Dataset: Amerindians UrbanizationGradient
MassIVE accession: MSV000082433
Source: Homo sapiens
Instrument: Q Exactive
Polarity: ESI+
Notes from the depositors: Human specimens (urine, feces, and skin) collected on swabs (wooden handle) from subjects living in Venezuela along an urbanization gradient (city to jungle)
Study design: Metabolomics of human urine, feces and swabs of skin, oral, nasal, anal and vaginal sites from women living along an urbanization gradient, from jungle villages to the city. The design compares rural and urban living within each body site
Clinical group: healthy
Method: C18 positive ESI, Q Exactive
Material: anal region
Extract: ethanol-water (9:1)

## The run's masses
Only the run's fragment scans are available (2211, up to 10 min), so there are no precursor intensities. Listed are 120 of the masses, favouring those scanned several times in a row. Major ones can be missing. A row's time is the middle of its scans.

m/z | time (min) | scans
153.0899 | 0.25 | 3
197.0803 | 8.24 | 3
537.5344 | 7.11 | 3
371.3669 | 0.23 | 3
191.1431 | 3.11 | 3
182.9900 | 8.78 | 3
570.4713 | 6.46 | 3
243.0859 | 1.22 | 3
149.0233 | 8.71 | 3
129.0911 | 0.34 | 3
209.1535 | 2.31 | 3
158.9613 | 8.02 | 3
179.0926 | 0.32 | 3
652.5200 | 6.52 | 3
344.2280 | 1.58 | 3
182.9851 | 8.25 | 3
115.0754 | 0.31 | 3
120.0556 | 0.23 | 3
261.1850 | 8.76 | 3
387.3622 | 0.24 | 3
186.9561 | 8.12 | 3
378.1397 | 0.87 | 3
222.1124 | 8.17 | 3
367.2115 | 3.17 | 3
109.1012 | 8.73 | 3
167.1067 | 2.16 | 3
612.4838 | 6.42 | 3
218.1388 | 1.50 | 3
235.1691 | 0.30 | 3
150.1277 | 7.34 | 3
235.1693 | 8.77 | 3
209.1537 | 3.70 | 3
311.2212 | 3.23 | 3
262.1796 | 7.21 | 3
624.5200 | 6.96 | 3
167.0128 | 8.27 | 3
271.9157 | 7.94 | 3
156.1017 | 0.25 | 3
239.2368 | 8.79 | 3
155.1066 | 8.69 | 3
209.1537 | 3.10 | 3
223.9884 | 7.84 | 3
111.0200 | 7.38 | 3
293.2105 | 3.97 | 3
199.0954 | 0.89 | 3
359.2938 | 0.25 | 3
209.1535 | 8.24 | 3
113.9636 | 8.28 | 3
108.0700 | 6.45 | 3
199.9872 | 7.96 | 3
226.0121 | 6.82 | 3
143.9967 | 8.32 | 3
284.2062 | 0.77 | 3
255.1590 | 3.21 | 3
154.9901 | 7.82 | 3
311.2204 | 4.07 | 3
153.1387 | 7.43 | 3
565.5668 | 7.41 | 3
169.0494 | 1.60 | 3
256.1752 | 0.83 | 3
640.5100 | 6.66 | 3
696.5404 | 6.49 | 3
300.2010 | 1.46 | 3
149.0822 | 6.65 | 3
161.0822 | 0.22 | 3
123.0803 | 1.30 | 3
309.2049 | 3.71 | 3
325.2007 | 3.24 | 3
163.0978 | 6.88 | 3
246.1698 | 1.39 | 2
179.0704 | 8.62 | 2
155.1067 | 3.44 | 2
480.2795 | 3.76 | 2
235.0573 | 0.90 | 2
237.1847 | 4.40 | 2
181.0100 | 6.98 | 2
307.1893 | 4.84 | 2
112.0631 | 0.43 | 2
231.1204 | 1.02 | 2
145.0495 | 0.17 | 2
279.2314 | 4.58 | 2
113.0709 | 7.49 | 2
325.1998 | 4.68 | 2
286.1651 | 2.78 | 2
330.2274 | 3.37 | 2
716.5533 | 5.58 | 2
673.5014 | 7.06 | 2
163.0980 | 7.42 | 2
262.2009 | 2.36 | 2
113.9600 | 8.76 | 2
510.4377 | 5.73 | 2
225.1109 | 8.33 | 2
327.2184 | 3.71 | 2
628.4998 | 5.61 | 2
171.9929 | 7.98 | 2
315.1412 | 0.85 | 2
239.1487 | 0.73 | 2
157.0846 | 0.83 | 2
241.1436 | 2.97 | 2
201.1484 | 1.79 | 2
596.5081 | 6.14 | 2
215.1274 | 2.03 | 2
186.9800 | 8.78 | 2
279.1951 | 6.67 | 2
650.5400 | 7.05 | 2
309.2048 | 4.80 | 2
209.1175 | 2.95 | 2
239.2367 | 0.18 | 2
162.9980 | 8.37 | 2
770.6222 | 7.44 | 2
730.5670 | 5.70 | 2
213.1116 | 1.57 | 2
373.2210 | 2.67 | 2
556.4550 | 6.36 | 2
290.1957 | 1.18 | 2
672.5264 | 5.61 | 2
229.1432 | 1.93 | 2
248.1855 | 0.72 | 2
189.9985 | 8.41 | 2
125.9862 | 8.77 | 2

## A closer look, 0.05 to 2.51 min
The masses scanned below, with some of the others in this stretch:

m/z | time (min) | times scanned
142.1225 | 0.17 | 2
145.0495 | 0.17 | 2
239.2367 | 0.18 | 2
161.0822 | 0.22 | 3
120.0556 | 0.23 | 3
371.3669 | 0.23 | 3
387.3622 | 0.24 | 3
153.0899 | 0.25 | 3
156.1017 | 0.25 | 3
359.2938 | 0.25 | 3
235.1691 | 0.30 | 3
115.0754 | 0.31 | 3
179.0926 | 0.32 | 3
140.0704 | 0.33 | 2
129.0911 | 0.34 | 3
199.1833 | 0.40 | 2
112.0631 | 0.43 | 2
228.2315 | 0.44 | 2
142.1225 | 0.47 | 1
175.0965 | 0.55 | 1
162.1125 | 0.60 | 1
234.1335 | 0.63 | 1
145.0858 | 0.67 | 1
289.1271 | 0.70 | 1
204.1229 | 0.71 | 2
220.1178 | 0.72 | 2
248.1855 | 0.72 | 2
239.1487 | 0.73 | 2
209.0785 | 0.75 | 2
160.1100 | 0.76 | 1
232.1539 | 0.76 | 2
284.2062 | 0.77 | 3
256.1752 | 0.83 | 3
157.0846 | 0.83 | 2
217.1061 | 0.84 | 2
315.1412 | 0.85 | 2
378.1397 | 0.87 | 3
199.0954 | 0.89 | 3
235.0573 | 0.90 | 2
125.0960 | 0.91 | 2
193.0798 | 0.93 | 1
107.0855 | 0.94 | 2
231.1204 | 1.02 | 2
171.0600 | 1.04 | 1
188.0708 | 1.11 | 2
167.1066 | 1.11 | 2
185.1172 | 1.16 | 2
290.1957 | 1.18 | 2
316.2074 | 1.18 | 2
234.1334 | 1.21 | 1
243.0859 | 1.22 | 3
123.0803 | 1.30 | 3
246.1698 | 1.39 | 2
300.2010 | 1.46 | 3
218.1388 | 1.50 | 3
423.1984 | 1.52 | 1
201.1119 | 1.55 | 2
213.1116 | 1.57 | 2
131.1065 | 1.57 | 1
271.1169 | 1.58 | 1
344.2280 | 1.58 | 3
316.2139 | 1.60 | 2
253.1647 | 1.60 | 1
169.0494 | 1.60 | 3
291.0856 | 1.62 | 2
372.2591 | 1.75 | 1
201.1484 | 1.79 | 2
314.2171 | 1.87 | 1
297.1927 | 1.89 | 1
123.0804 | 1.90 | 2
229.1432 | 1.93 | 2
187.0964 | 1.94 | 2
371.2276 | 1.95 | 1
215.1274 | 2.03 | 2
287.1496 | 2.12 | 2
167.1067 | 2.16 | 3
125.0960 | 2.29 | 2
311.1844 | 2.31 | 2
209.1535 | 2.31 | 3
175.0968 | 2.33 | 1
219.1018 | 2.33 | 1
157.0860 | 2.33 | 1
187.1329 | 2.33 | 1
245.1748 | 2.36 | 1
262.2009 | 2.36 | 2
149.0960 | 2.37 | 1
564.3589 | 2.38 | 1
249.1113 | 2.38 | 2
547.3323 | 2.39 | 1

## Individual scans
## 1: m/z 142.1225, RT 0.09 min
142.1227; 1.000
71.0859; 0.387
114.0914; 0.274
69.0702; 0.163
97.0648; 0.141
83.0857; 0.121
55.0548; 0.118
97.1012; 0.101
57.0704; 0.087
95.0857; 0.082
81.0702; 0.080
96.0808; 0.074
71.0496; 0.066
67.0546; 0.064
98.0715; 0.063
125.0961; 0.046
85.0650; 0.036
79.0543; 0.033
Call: Composition C8H16NO+; not identified further. (p = 0.99).
Annotated peaks: m/z 55.0548 C4H7+ | m/z 57.0704 C4H9+ | m/z 67.0546 C5H7+ | m/z 69.0702 C5H9+ | m/z 71.0496 C4H7O+ | m/z 71.0859 C5H11+ | m/z 79.0543 C6H7+ | m/z 81.0702 C6H9+ | m/z 83.0857 C6H11+ | m/z 85.0650 C5H9O+ | m/z 95.0857 C7H11+ | m/z 96.0808 C6H10N+ | m/z 97.0648 C6H9O+ | m/z 97.1012 C7H13+ | m/z 114.0914 C6H12NO+ | m/z 142.1227 C8H16NO+ precursor

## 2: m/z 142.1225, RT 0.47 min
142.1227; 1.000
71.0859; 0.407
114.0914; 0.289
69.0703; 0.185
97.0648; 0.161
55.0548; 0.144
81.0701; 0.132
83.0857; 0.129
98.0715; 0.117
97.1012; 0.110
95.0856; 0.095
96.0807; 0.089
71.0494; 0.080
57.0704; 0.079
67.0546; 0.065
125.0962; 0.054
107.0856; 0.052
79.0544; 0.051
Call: Composition C8H16NO+; not identified further. (p = 0.99).
Annotated peaks: m/z 55.0548 C4H7+ | m/z 57.0704 C4H9+ | m/z 67.0546 C5H7+ | m/z 69.0703 C5H9+ | m/z 71.0494 C4H7O+ | m/z 71.0859 C5H11+ | m/z 79.0544 C6H7+ | m/z 81.0701 C6H9+ | m/z 83.0857 C6H11+ | m/z 95.0856 C7H11+ | m/z 96.0807 C6H10N+ | m/z 97.0648 C6H9O+ | m/z 97.1012 C7H13+ | m/z 107.0856 C8H11+ | m/z 114.0914 C6H12NO+ | m/z 142.1227 C8H16NO+ precursor

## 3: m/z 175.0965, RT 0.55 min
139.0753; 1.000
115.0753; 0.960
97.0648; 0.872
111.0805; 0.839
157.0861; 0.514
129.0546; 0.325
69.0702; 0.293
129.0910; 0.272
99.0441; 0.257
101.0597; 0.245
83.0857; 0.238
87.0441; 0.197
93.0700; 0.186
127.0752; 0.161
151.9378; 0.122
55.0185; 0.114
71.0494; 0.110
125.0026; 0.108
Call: Composition C8H15O4+; not identified further. (p = 0.99).
Annotated peaks: m/z 55.0185 C3H3O+ | m/z 69.0702 C5H9+ | m/z 71.0494 C4H7O+ | m/z 83.0857 C6H11+ | m/z 87.0441 C4H7O2+ | m/z 93.0700 C7H9+ | m/z 97.0648 C6H9O+ | m/z 99.0441 C5H7O2+ | m/z 101.0597 C5H9O2+ | m/z 111.0805 C7H11O+ | m/z 115.0753 C6H11O2+ | m/z 127.0752 C7H11O2+ | m/z 129.0546 C6H9O3+ | m/z 129.0910 C7H13O2+ | m/z 139.0753 C8H11O2+ | m/z 157.0861 C8H13O3+

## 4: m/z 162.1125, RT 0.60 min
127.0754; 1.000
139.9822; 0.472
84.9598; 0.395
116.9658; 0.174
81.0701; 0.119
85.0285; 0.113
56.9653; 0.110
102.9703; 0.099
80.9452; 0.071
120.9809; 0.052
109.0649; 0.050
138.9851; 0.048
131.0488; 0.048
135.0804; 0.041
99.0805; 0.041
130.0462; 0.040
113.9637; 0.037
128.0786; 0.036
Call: Ion C7H16NO3+, likely [M+NH4]+ of C7H12O3; structure open. (p = 0.96).
Annotated peaks: m/z 81.0701 C6H9+ | m/z 85.0285 C4H5O2+ | m/z 99.0805 C6H11O+ | m/z 109.0649 C7H9O+ | m/z 127.0754 C7H11O2+
Candidates for C7H12O3 [M+NH4]+, with the chance of each: 5-(2-hydroxypropyl)oxolan-2-one, CC(O)CC1CCC(=O)O1: 24% | 3-(oxolan-2-yl)propanoic acid, O=C(O)CCC1CCCO1: 4% | something else: 72%

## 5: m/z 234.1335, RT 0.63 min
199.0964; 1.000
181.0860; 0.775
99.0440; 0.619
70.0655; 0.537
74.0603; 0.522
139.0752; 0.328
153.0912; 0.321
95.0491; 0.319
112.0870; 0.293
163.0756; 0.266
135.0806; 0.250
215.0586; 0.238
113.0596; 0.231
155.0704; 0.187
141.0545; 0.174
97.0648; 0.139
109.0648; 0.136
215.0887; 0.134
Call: Composition C10H20NO5+; not identified further. (p = 1.00).
Annotated peaks: m/z 95.0491 C6H7O+ | m/z 97.0648 C6H9O+ | m/z 99.0440 C5H7O2+ | m/z 109.0648 C7H9O+ | m/z 113.0596 C6H9O2+ | m/z 139.0752 C8H11O2+ | m/z 141.0545 C7H9O3+ | m/z 153.0912 C9H13O2+ | m/z 155.0704 C8H11O3+ | m/z 163.0756 C10H11O2+ | m/z 181.0860 C10H13O3+ | m/z 199.0964 C10H15O4+

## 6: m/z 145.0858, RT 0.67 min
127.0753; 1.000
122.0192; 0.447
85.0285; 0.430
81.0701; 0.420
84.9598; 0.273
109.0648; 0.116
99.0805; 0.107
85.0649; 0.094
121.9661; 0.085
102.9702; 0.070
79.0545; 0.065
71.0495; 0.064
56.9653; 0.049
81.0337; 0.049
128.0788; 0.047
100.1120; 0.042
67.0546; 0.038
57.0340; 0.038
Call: Appears at about the same time as scan 4, and together they fit one molecule, C7H12O3, as [M+NH4]+ there and [M+H]+ here. The ion is then C7H13O3+.
Annotated peaks: m/z 71.0495 C4H7O+ | m/z 79.0545 C6H7+ | m/z 81.0337 C5H5O+ | m/z 81.0701 C6H9+ | m/z 85.0285 C4H5O2+ | m/z 85.0649 C5H9O+ | m/z 99.0805 C6H11O+ | m/z 109.0648 C7H9O+ | m/z 127.0753 C7H11O2+

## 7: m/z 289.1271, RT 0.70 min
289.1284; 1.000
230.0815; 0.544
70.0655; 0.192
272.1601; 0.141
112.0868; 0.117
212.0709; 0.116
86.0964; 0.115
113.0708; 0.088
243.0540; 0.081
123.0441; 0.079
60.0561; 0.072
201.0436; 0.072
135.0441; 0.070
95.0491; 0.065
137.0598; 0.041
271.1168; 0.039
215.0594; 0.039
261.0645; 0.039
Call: Fragments with one fitting formula: 123.0441 C7H7O2+, 113.0708 C5H9N2O+, 112.0868 C5H10N3+, 95.0491 C6H7O+, 86.0964 C5H12N+, 70.0655 C4H8N+. Often a marker: 86.0964 (leucine or isoleucine immonium), 70.0655 (proline immonium); isomers are possible.

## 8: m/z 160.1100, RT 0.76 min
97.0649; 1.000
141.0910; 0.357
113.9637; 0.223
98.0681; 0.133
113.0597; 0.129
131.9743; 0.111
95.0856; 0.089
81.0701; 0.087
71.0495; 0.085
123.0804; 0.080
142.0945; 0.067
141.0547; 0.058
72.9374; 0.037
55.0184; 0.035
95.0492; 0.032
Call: Fragments with one fitting formula: 113.0597 C6H9O2+, 95.0856 C7H11+, 81.0701 C6H9+, 71.0495 C4H7O+.

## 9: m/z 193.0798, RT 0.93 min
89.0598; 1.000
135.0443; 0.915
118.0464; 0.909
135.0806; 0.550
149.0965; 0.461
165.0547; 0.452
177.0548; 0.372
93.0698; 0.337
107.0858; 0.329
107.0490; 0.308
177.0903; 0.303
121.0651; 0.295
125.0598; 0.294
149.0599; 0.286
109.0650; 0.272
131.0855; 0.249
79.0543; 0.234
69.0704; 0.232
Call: Fragments with one fitting formula: 131.0855 C10H11+, 107.0858 C8H11+, 93.0698 C7H9+, 79.0543 C6H7+.

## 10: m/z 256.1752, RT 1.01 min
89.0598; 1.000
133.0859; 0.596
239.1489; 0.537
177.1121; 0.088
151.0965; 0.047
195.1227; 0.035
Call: C10H22O6, seen as [M+NH4]+; assigned to pentaethylene glycol, OCCOCCOCCOCCOCCO. (p = 0.91). Likely class: Organooxygen compounds.
Annotated peaks: m/z 89.0598 C4H9O2+ (piece *CCOCCO) | m/z 151.0965 C6H15O4+ (piece *OCCOCCOCCO) | m/z 177.1121 C8H17O4+ (piece *CCOCCOCCOCCO) | m/z 239.1489 C10H23O6+
Candidates for C10H22O6 [M+NH4]+, with the chance of each: pentaethylene glycol, OCCOCCOCCOCCOCCO: 91% | something else: 9%

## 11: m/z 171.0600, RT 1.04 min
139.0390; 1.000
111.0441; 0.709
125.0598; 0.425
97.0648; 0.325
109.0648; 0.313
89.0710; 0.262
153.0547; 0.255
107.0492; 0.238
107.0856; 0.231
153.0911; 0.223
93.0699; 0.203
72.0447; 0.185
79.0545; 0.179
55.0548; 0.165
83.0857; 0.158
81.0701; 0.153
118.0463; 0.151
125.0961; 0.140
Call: Fragments with one fitting formula: 109.0648 C7H9O+, 107.0492 C7H7O+, 97.0648 C6H9O+, 93.0699 C7H9+, 83.0857 C6H11+, 81.0701 C6H9+, 79.0545 C6H7+, 72.0447 C3H6NO+, 55.0548 C4H7+.

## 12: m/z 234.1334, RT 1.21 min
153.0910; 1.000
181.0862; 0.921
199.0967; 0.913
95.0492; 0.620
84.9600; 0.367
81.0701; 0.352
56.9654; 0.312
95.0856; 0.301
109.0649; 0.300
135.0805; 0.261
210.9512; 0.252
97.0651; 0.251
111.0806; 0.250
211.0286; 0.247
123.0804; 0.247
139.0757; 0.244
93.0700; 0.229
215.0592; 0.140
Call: Ion C10H20NO5+, likely [M+NH4]+ of C10H16O5; structure open. (p = 0.94).
Annotated peaks: m/z 81.0701 C6H9+ | m/z 93.0700 C7H9+ | m/z 95.0492 C6H7O+ | m/z 95.0856 C7H11+ | m/z 97.0651 C6H9O+ | m/z 109.0649 C7H9O+ | m/z 111.0806 C7H11O+ | m/z 139.0757 C8H11O2+ | m/z 153.0910 C9H13O2+ | m/z 181.0862 C10H13O3+ | m/z 199.0967 C10H15O4+

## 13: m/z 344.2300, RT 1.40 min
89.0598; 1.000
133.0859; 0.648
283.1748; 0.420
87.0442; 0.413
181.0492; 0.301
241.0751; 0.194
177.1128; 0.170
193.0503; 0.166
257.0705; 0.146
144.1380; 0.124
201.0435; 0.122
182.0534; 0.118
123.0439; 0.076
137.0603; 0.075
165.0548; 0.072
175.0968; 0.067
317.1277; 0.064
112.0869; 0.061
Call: Likely heptaethylene glycol, OCCOCCOCCOCCOCCOCCOCCO (C14H30O8, [M+NH4]+). (p = 0.73). Likely class: Organooxygen compounds.
Annotated peaks: m/z 87.0442 C4H7O2+ | m/z 89.0598 C4H9O2+ (piece *CCOCCO) | m/z 123.0439 C7H7O2+ | m/z 137.0603 C8H9O2+ | m/z 165.0548 C9H9O3+ | m/z 175.0968 C8H15O4+ | m/z 177.1128 C8H17O4+ (piece *CCOCCOCCOCCO) | m/z 283.1748 C12H27O7+ (piece *OCCOCCOCCOCCOCCOCCO)
Candidates for C14H30O8 [M+NH4]+, with the chance of each: heptaethylene glycol, OCCOCCOCCOCCOCCOCCOCCO: 73% | something else: 27%

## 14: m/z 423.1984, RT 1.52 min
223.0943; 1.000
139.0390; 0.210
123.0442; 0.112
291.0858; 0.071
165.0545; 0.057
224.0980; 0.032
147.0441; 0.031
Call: Composition C20H32NaO8+; not identified further. (p = 0.95).
Annotated peaks: m/z 123.0442 C7H7O2+ | m/z 139.0390 C7H7O3+ | m/z 165.0545 C9H9O3+ | m/z 223.0943 C10H16NaO4+

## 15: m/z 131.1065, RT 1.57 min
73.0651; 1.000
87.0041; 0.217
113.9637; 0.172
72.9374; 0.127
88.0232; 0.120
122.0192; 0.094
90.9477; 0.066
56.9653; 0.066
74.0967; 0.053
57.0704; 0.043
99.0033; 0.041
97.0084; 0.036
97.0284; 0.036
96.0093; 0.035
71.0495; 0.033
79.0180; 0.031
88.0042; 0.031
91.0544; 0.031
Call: Ion C7H15O2+, likely [M+H]+ of C7H14O2; structure open. (p = 0.79).
Annotated peaks: m/z 57.0704 C4H9+ | m/z 73.0651 C4H9O+
Candidates for C7H14O2 [M+H]+, with the chance of each: 4-methoxy-4-methylpentan-2-one, COC(C)(C)CC(C)=O: 27% | and trans-2-Isopropyl-4-methyl-1,3-dioxolane, CC1COC(C(C)C)O1: 3% | something else: 70%

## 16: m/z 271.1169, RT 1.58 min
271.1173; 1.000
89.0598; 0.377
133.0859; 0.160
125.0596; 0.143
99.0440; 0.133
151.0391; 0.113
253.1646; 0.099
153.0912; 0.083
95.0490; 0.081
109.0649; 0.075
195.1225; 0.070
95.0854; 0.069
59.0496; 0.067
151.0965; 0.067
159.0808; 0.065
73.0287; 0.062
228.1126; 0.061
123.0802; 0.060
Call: Tentative composition C13H19O6+. (p = 0.59).
Annotated peaks: m/z 59.0496 C3H7O+ | m/z 73.0287 C3H5O2+ | m/z 89.0598 C4H9O2+ | m/z 95.0490 C6H7O+ | m/z 95.0854 C7H11+ | m/z 99.0440 C5H7O2+ | m/z 109.0649 C7H9O+ | m/z 125.0596 C7H9O2+ | m/z 151.0391 C8H7O3+ | m/z 151.0965 C6H15O4+ | m/z 153.0912 C9H13O2+ | m/z 159.0808 C11H11O+ | m/z 271.1173 C13H19O6+ precursor

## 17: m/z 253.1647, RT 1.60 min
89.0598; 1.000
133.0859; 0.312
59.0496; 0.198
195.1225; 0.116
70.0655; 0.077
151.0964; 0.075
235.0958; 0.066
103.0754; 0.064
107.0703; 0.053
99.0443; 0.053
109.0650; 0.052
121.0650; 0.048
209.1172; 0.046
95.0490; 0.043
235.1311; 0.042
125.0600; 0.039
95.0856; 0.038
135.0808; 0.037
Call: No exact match. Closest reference: Tetraethyleneglycol monobutyl ether, CCCCOCCOCCOCCOCCO ([M+H]+ 251.1853), shifted by +1.9793 (+O -CH2). Formula C11H24O6, [M+H]+. The formula is firmer than the structure.
Annotated peaks: m/z 59.0496 C3H7O+ | m/z 89.0598 C4H9O2+ | m/z 103.0754 C5H11O2+ | m/z 107.0703 C4H11O3+ | m/z 151.0964 C6H15O4+ | m/z 195.1225 C8H19O5+

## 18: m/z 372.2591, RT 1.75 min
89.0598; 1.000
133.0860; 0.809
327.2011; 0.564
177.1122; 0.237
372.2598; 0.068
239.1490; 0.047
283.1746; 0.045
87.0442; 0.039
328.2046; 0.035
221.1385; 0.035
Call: Ion C16H38NO8+, likely [M+NH4]+ of C16H34O8; structure open. (p = 0.95).
Annotated peaks: m/z 89.0598 C4H9O2+ | m/z 177.1122 C8H17O4+ | m/z 239.1490 C10H23O6+ | m/z 283.1746 C12H27O7+ | m/z 327.2011 C14H31O8+ | m/z 372.2598 C16H38NO8+ precursor
Candidates for C16H34O8 [M+NH4]+, with the chance of each: CCOCCOCCOCCOCCOCCOCCOCCO: 20% | something else: 80%

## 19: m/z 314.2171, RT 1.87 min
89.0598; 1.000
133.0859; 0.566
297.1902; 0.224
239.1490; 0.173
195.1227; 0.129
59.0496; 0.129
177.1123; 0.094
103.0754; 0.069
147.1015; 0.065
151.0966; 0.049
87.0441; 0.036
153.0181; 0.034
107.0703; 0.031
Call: Ion C13H32NO7+, likely [M+NH4]+ of C13H28O7; structure open. (p = 1.00).
Annotated peaks: m/z 59.0496 C3H7O+ | m/z 89.0598 C4H9O2+ | m/z 103.0754 C5H11O2+ | m/z 147.1015 C7H15O3+ | m/z 151.0966 C6H15O4+ | m/z 195.1227 C8H19O5+ | m/z 239.1490 C10H23O6+ | m/z 297.1902 C13H29O7+

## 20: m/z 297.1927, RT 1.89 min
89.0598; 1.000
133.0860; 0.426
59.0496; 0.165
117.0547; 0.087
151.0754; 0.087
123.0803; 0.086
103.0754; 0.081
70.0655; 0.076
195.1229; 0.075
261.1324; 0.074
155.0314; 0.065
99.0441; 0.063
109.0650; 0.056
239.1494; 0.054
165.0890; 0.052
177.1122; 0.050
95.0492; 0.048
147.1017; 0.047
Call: Fragments with one fitting formula: 109.0650 C7H9O+, 103.0754 C5H11O2+, 89.0598 C4H9O2+, 70.0655 C4H8N+, 59.0496 C3H7O+. Often a marker: 89.0598 (polyethylene glycol unit); isomers are possible.

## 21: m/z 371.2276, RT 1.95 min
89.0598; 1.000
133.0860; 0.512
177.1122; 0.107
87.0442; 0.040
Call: C16H34O9, seen as [M+H]+; assigned to Octaethylene glycol, OCCOCCOCCOCCOCCOCCOCCOCCO. (p = 0.92).
Annotated peaks: m/z 89.0598 C4H9O2+ (piece *CCOCCO) | m/z 177.1122 C8H17O4+ (piece *CCOCCOCCOCCO)
Candidates for C16H34O9 [M+H]+, with the chance of each: Octaethylene glycol, OCCOCCOCCOCCOCCOCCOCCOCCO: 92% | something else: 8%

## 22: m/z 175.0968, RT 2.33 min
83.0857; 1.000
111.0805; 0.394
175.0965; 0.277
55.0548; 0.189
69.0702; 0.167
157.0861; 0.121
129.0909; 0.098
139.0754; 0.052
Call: [M+H]+, C8H14O4, O=C(O)CCCCCCC(=O)O, Suberic acid [level 2].
Annotated peaks: m/z 55.0548 C4H7+ | m/z 69.0702 C5H9+ | m/z 83.0857 C6H11+ | m/z 111.0805 C7H11O+ | m/z 129.0909 C7H13O2+ | m/z 139.0754 C8H11O2+ | m/z 157.0861 C8H13O3+ | m/z 175.0965 C8H15O4+ precursor

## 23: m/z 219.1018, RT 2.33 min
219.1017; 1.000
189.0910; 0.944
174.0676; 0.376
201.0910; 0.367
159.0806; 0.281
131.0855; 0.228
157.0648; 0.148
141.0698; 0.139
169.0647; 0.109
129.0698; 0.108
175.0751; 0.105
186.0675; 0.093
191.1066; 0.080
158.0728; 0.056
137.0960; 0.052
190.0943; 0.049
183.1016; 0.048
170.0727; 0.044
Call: Composition C13H15O3+; not identified further. (p = 1.00).
Annotated peaks: m/z 129.0698 C10H9+ | m/z 131.0855 C10H11+ | m/z 137.0960 C9H13O+ | m/z 141.0698 C11H9+ | m/z 157.0648 C11H9O+ | m/z 159.0806 C11H11O+ | m/z 169.0647 C12H9O+ | m/z 174.0676 C11H10O2+• | m/z 175.0751 C11H11O2+ | m/z 189.0910 C12H13O2+ | m/z 191.1066 C12H15O2+ | m/z 201.0910 C13H13O2+ | m/z 219.1017 C13H15O3+ precursor

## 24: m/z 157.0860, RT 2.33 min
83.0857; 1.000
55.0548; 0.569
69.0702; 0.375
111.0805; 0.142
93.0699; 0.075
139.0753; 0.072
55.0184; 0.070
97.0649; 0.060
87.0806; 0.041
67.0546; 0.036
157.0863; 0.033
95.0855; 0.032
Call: Appears at about the same time as scan 22, and the two masses fit one molecule, C8H14O4, as [M+H]+ there and [M+H-H2O]+ here. So this ion is probably C8H13O3+.
Annotated peaks: m/z 55.0184 C3H3O+ | m/z 55.0548 C4H7+ | m/z 69.0702 C5H9+ | m/z 83.0857 C6H11+ | m/z 87.0806 C5H11O+ | m/z 93.0699 C7H9+ | m/z 97.0649 C6H9O+ | m/z 111.0805 C7H11O+ | m/z 139.0753 C8H11O2+ | m/z 157.0863 C8H13O3+ precursor

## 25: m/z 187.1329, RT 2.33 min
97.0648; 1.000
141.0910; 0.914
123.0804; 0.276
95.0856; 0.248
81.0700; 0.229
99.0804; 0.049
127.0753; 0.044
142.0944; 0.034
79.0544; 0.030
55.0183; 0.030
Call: Composition C10H19O3+; not identified further. (p = 1.00).
Annotated peaks: m/z 81.0700 C6H9+ | m/z 95.0856 C7H11+ | m/z 97.0648 C6H9O+ | m/z 99.0804 C6H11O+ | m/z 127.0753 C7H11O2+ | m/z 141.0910 C8H13O2+

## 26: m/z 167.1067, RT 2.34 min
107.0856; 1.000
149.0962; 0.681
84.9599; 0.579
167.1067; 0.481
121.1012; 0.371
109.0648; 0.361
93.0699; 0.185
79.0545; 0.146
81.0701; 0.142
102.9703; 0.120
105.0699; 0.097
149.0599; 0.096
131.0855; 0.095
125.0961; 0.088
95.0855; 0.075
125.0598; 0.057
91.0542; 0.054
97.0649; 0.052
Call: Composition C10H15O2+; not identified further. (p = 1.00).
Annotated peaks: m/z 79.0545 C6H7+ | m/z 81.0701 C6H9+ | m/z 91.0542 C7H7+ | m/z 93.0699 C7H9+ | m/z 95.0855 C7H11+ | m/z 97.0649 C6H9O+ | m/z 105.0699 C8H9+ | m/z 107.0856 C8H11+ | m/z 109.0648 C7H9O+ | m/z 125.0598 C7H9O2+ | m/z 131.0855 C10H11+ | m/z 149.0962 C10H13O+ | m/z 167.1067 C10H15O2+ precursor

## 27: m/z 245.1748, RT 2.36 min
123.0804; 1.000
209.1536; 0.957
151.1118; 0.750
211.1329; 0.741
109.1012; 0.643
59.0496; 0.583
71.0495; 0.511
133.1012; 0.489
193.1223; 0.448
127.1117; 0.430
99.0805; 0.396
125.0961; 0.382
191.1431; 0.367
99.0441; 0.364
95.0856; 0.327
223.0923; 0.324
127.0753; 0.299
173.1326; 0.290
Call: Ion C13H25O4+, likely [M+H]+ of C13H24O4; structure open. (p = 0.95).
Annotated peaks: m/z 59.0496 C3H7O+ | m/z 71.0495 C4H7O+ | m/z 95.0856 C7H11+ | m/z 99.0441 C5H7O2+ | m/z 99.0805 C6H11O+ | m/z 109.1012 C8H13+ | m/z 127.0753 C7H11O2+ | m/z 127.1117 C8H15O+ | m/z 151.1118 C10H15O+ | m/z 173.1326 C13H17+ | m/z 191.1431 C13H19O+ | m/z 193.1223 C12H17O2+ | m/z 209.1536 C13H21O2+ | m/z 211.1329 C12H19O3+

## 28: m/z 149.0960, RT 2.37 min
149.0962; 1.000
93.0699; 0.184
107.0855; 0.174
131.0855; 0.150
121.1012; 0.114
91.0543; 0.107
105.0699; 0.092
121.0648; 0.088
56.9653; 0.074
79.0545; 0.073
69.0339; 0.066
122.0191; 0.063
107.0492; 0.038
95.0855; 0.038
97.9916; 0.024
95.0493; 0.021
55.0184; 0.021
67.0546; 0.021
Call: Composition C10H13O+; not identified further. (p = 1.00).
Annotated peaks: m/z 55.0184 C3H3O+ | m/z 67.0546 C5H7+ | m/z 69.0339 C4H5O+ | m/z 79.0545 C6H7+ | m/z 91.0543 C7H7+ | m/z 93.0699 C7H9+ | m/z 95.0493 C6H7O+ | m/z 95.0855 C7H11+ | m/z 105.0699 C8H9+ | m/z 107.0492 C7H7O+ | m/z 107.0855 C8H11+ | m/z 121.0648 C8H9O+ | m/z 131.0855 C10H11+ | m/z 149.0962 C10H13O+ precursor

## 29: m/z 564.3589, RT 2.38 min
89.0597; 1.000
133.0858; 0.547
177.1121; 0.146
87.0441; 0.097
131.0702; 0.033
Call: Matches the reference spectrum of dodecaethylene glycol. Formula C24H50O13, ion [M+NH4]+, structure C(COCCOCCOCCOCCOCCOCCOCCOCCOCCOCCO)OCCO. Regioisomers cannot be ruled out by MS2.
Annotated peaks: m/z 87.0441 C4H7O2+ | m/z 89.0597 C4H9O2+ (piece *CCOCCO) | m/z 131.0702 C6H11O3+ | m/z 177.1121 C8H17O4+ (piece *CCOCCOCCOCCO)

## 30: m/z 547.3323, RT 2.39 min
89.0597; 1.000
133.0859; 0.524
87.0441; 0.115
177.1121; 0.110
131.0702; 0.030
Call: Elutes with scan 29, and together they fit one molecule, C24H50O13, as [M+NH4]+ there and [M+H]+ here. Likely dodecaethylene glycol, OCCOCCOCCOCCOCCOCCOCCOCCOCCOCCOCCOCCO (C24H50O13, [M+H]+). (p = 0.84).
Annotated peaks: m/z 87.0441 C4H7O2+ | m/z 89.0597 C4H9O2+ (piece *CCOCCO) | m/z 177.1121 C8H17O4+ (piece *CCOCCOCCOCCO)
Candidates for C24H50O13 [M+H]+, with the chance of each: dodecaethylene glycol, OCCOCCOCCOCCOCCOCCOCCOCCOCCOCCOCCOCCO: 84% | something else: 16%

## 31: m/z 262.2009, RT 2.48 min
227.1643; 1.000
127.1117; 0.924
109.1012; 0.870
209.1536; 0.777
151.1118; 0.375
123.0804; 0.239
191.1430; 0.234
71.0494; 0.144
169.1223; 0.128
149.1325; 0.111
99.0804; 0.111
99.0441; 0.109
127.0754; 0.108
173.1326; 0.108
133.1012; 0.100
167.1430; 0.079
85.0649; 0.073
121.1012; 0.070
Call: Elutes with scan 27, and the two masses fit one molecule, C13H24O4, as [M+H]+ there and [M+NH4]+ here. So this ion is probably C13H28NO4+.
Annotated peaks: m/z 71.0494 C4H7O+ | m/z 85.0649 C5H9O+ | m/z 99.0441 C5H7O2+ | m/z 99.0804 C6H11O+ | m/z 109.1012 C8H13+ | m/z 127.0754 C7H11O2+ | m/z 127.1117 C8H15O+ | m/z 149.1325 C11H17+ | m/z 151.1118 C10H15O+ | m/z 167.1430 C11H19O+ | m/z 169.1223 C10H17O2+ | m/z 173.1326 C13H17+ | m/z 191.1430 C13H19O+ | m/z 209.1536 C13H21O2+ | m/z 227.1643 C13H23O3+
Candidates for C13H24O4 [M+NH4]+, with the chance of each: CC(=O)CCC(O)C1(C)CCC(C(C)(C)O)O1: 11% | something else: 89%

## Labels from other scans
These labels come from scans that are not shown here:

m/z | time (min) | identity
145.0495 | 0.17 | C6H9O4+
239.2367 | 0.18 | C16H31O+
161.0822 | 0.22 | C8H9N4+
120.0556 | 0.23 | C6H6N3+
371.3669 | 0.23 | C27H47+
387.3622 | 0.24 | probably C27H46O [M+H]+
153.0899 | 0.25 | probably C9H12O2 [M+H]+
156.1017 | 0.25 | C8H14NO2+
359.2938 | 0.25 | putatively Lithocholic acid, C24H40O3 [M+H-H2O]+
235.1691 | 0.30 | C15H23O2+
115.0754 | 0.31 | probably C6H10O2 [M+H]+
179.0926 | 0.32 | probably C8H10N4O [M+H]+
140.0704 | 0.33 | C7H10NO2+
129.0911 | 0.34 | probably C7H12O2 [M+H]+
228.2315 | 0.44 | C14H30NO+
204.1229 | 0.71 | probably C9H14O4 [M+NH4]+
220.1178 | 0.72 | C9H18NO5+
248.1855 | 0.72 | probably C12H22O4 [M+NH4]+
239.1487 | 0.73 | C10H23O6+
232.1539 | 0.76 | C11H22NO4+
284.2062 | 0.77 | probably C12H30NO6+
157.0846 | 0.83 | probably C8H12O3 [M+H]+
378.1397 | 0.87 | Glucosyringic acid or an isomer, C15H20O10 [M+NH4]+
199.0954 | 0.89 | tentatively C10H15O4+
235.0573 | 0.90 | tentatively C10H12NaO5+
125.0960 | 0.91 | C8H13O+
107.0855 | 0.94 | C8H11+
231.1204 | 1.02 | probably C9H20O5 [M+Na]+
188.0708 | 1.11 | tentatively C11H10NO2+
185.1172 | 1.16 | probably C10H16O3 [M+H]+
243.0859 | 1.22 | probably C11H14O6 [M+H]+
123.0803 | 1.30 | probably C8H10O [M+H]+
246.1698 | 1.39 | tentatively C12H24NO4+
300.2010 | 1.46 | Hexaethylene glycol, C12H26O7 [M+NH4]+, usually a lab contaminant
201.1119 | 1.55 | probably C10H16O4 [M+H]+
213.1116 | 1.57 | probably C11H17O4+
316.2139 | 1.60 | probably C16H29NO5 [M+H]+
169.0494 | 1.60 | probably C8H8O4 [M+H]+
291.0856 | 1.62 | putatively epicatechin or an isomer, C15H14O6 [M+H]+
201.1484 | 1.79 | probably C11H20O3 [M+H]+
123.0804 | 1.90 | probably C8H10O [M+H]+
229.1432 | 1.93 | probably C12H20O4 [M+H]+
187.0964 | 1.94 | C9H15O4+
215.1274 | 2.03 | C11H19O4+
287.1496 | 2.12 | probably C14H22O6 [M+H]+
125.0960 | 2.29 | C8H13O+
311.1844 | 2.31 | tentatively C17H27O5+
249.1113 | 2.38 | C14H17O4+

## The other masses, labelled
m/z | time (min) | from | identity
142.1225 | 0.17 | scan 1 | C8H16NO+
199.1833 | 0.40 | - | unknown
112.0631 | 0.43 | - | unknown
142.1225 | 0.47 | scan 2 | C8H16NO+
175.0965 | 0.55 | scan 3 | C8H15O4+
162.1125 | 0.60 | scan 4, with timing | probably [M+NH4]+ of the molecule that gives 145.0858 (C7H12O3)
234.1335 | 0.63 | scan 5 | C10H20NO5+
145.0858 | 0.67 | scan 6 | probably C7H12O3 [M+H]+
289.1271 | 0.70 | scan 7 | unknown
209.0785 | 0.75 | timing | probably [M+Na]+ of the molecule that gives 204.1229 (C9H14O4)
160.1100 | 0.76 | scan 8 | unknown
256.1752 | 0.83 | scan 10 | pentaethylene glycol, C10H22O6 [M+NH4]+, usually a lab contaminant
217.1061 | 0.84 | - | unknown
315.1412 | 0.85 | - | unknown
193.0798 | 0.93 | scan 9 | unknown
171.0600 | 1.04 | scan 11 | unknown
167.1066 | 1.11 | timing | probably [M+H-H2O]+ of the molecule that gives 185.1172 (C10H16O3)
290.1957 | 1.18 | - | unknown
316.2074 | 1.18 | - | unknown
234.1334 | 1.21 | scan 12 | probably C10H16O5 [M+NH4]+
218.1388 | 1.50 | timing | probably [M+NH4]+ of the molecule that gives 201.1119 (C10H16O4)
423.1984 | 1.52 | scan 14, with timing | probably [2M+Na]+ of the molecule that gives 201.1119 (C10H16O4)
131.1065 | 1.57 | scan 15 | probably C7H14O2 [M+H]+
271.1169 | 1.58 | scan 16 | tentatively C13H19O6+
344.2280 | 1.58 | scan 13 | likely heptaethylene glycol, C14H30O8 [M+NH4]+, usually a lab contaminant
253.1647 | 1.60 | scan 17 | probably C11H24O6 [M+H]+
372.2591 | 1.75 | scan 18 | probably C16H34O8 [M+NH4]+, in a PEG-type series, so probably a contaminant
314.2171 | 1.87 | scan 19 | probably C13H28O7 [M+NH4]+, in a PEG-type series, so probably a contaminant
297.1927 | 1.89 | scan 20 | unknown
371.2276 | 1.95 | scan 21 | Octaethylene glycol, C16H34O9 [M+H]+, usually a lab contaminant
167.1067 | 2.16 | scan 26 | C10H15O2+
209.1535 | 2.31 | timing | probably [M+H-2H2O]+ of the molecule that gives 245.1748 (C13H24O4)
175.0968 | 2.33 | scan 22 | putatively Suberic acid, C8H14O4 [M+H]+
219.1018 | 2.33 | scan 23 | C13H15O3+
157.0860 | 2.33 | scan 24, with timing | probably [M+H-H2O]+ of the molecule that gives 175.0968 (putatively Suberic acid)
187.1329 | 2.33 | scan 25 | C10H19O3+
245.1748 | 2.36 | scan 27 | probably C13H24O4 [M+H]+
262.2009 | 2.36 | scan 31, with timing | probably [M+NH4]+ of the molecule that gives 245.1748 (C13H24O4)
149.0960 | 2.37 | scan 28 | C10H13O+
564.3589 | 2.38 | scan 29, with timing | probably [M+NH4]+ of the molecule that gives 547.3323 (likely dodecaethylene glycol), usually a lab contaminant
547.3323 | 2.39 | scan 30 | likely dodecaethylene glycol, C24H50O13 [M+H]+, usually a lab contaminant

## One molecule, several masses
- At 0.67 min, 2 masses probably come from one molecule, C7H12O3: 145.0858 [M+H]+ and 162.1125 [M+NH4]+.
- At 0.71 min, 2 masses probably come from one molecule, C9H14O4: 204.1229 [M+NH4]+ and 209.0785 [M+Na]+.
- At 1.16 min, 2 masses probably come from one molecule, C10H16O3: 185.1172 [M+H]+ and 167.1066 [M+H-H2O]+.
- At 1.55 min, 3 masses probably come from one molecule, C10H16O4: 201.1119 [M+H]+, 218.1388 [M+NH4]+ and 423.1984 [2M+Na]+.
- At 2.33 min, 2 masses probably come from one molecule, putatively Suberic acid (C8H14O4): 175.0968 [M+H]+ and 157.0860 [M+H-H2O]+.
- At 2.36 min, 3 masses probably come from one molecule, C13H24O4: 245.1748 [M+H]+, 262.2009 [M+NH4]+ and 209.1535 [M+H-2H2O]+.
- At 2.39 min, 2 masses probably come from one molecule, likely dodecaethylene glycol (C24H50O13), usually a lab contaminant: 547.3323 [M+H]+ and 564.3589 [M+NH4]+.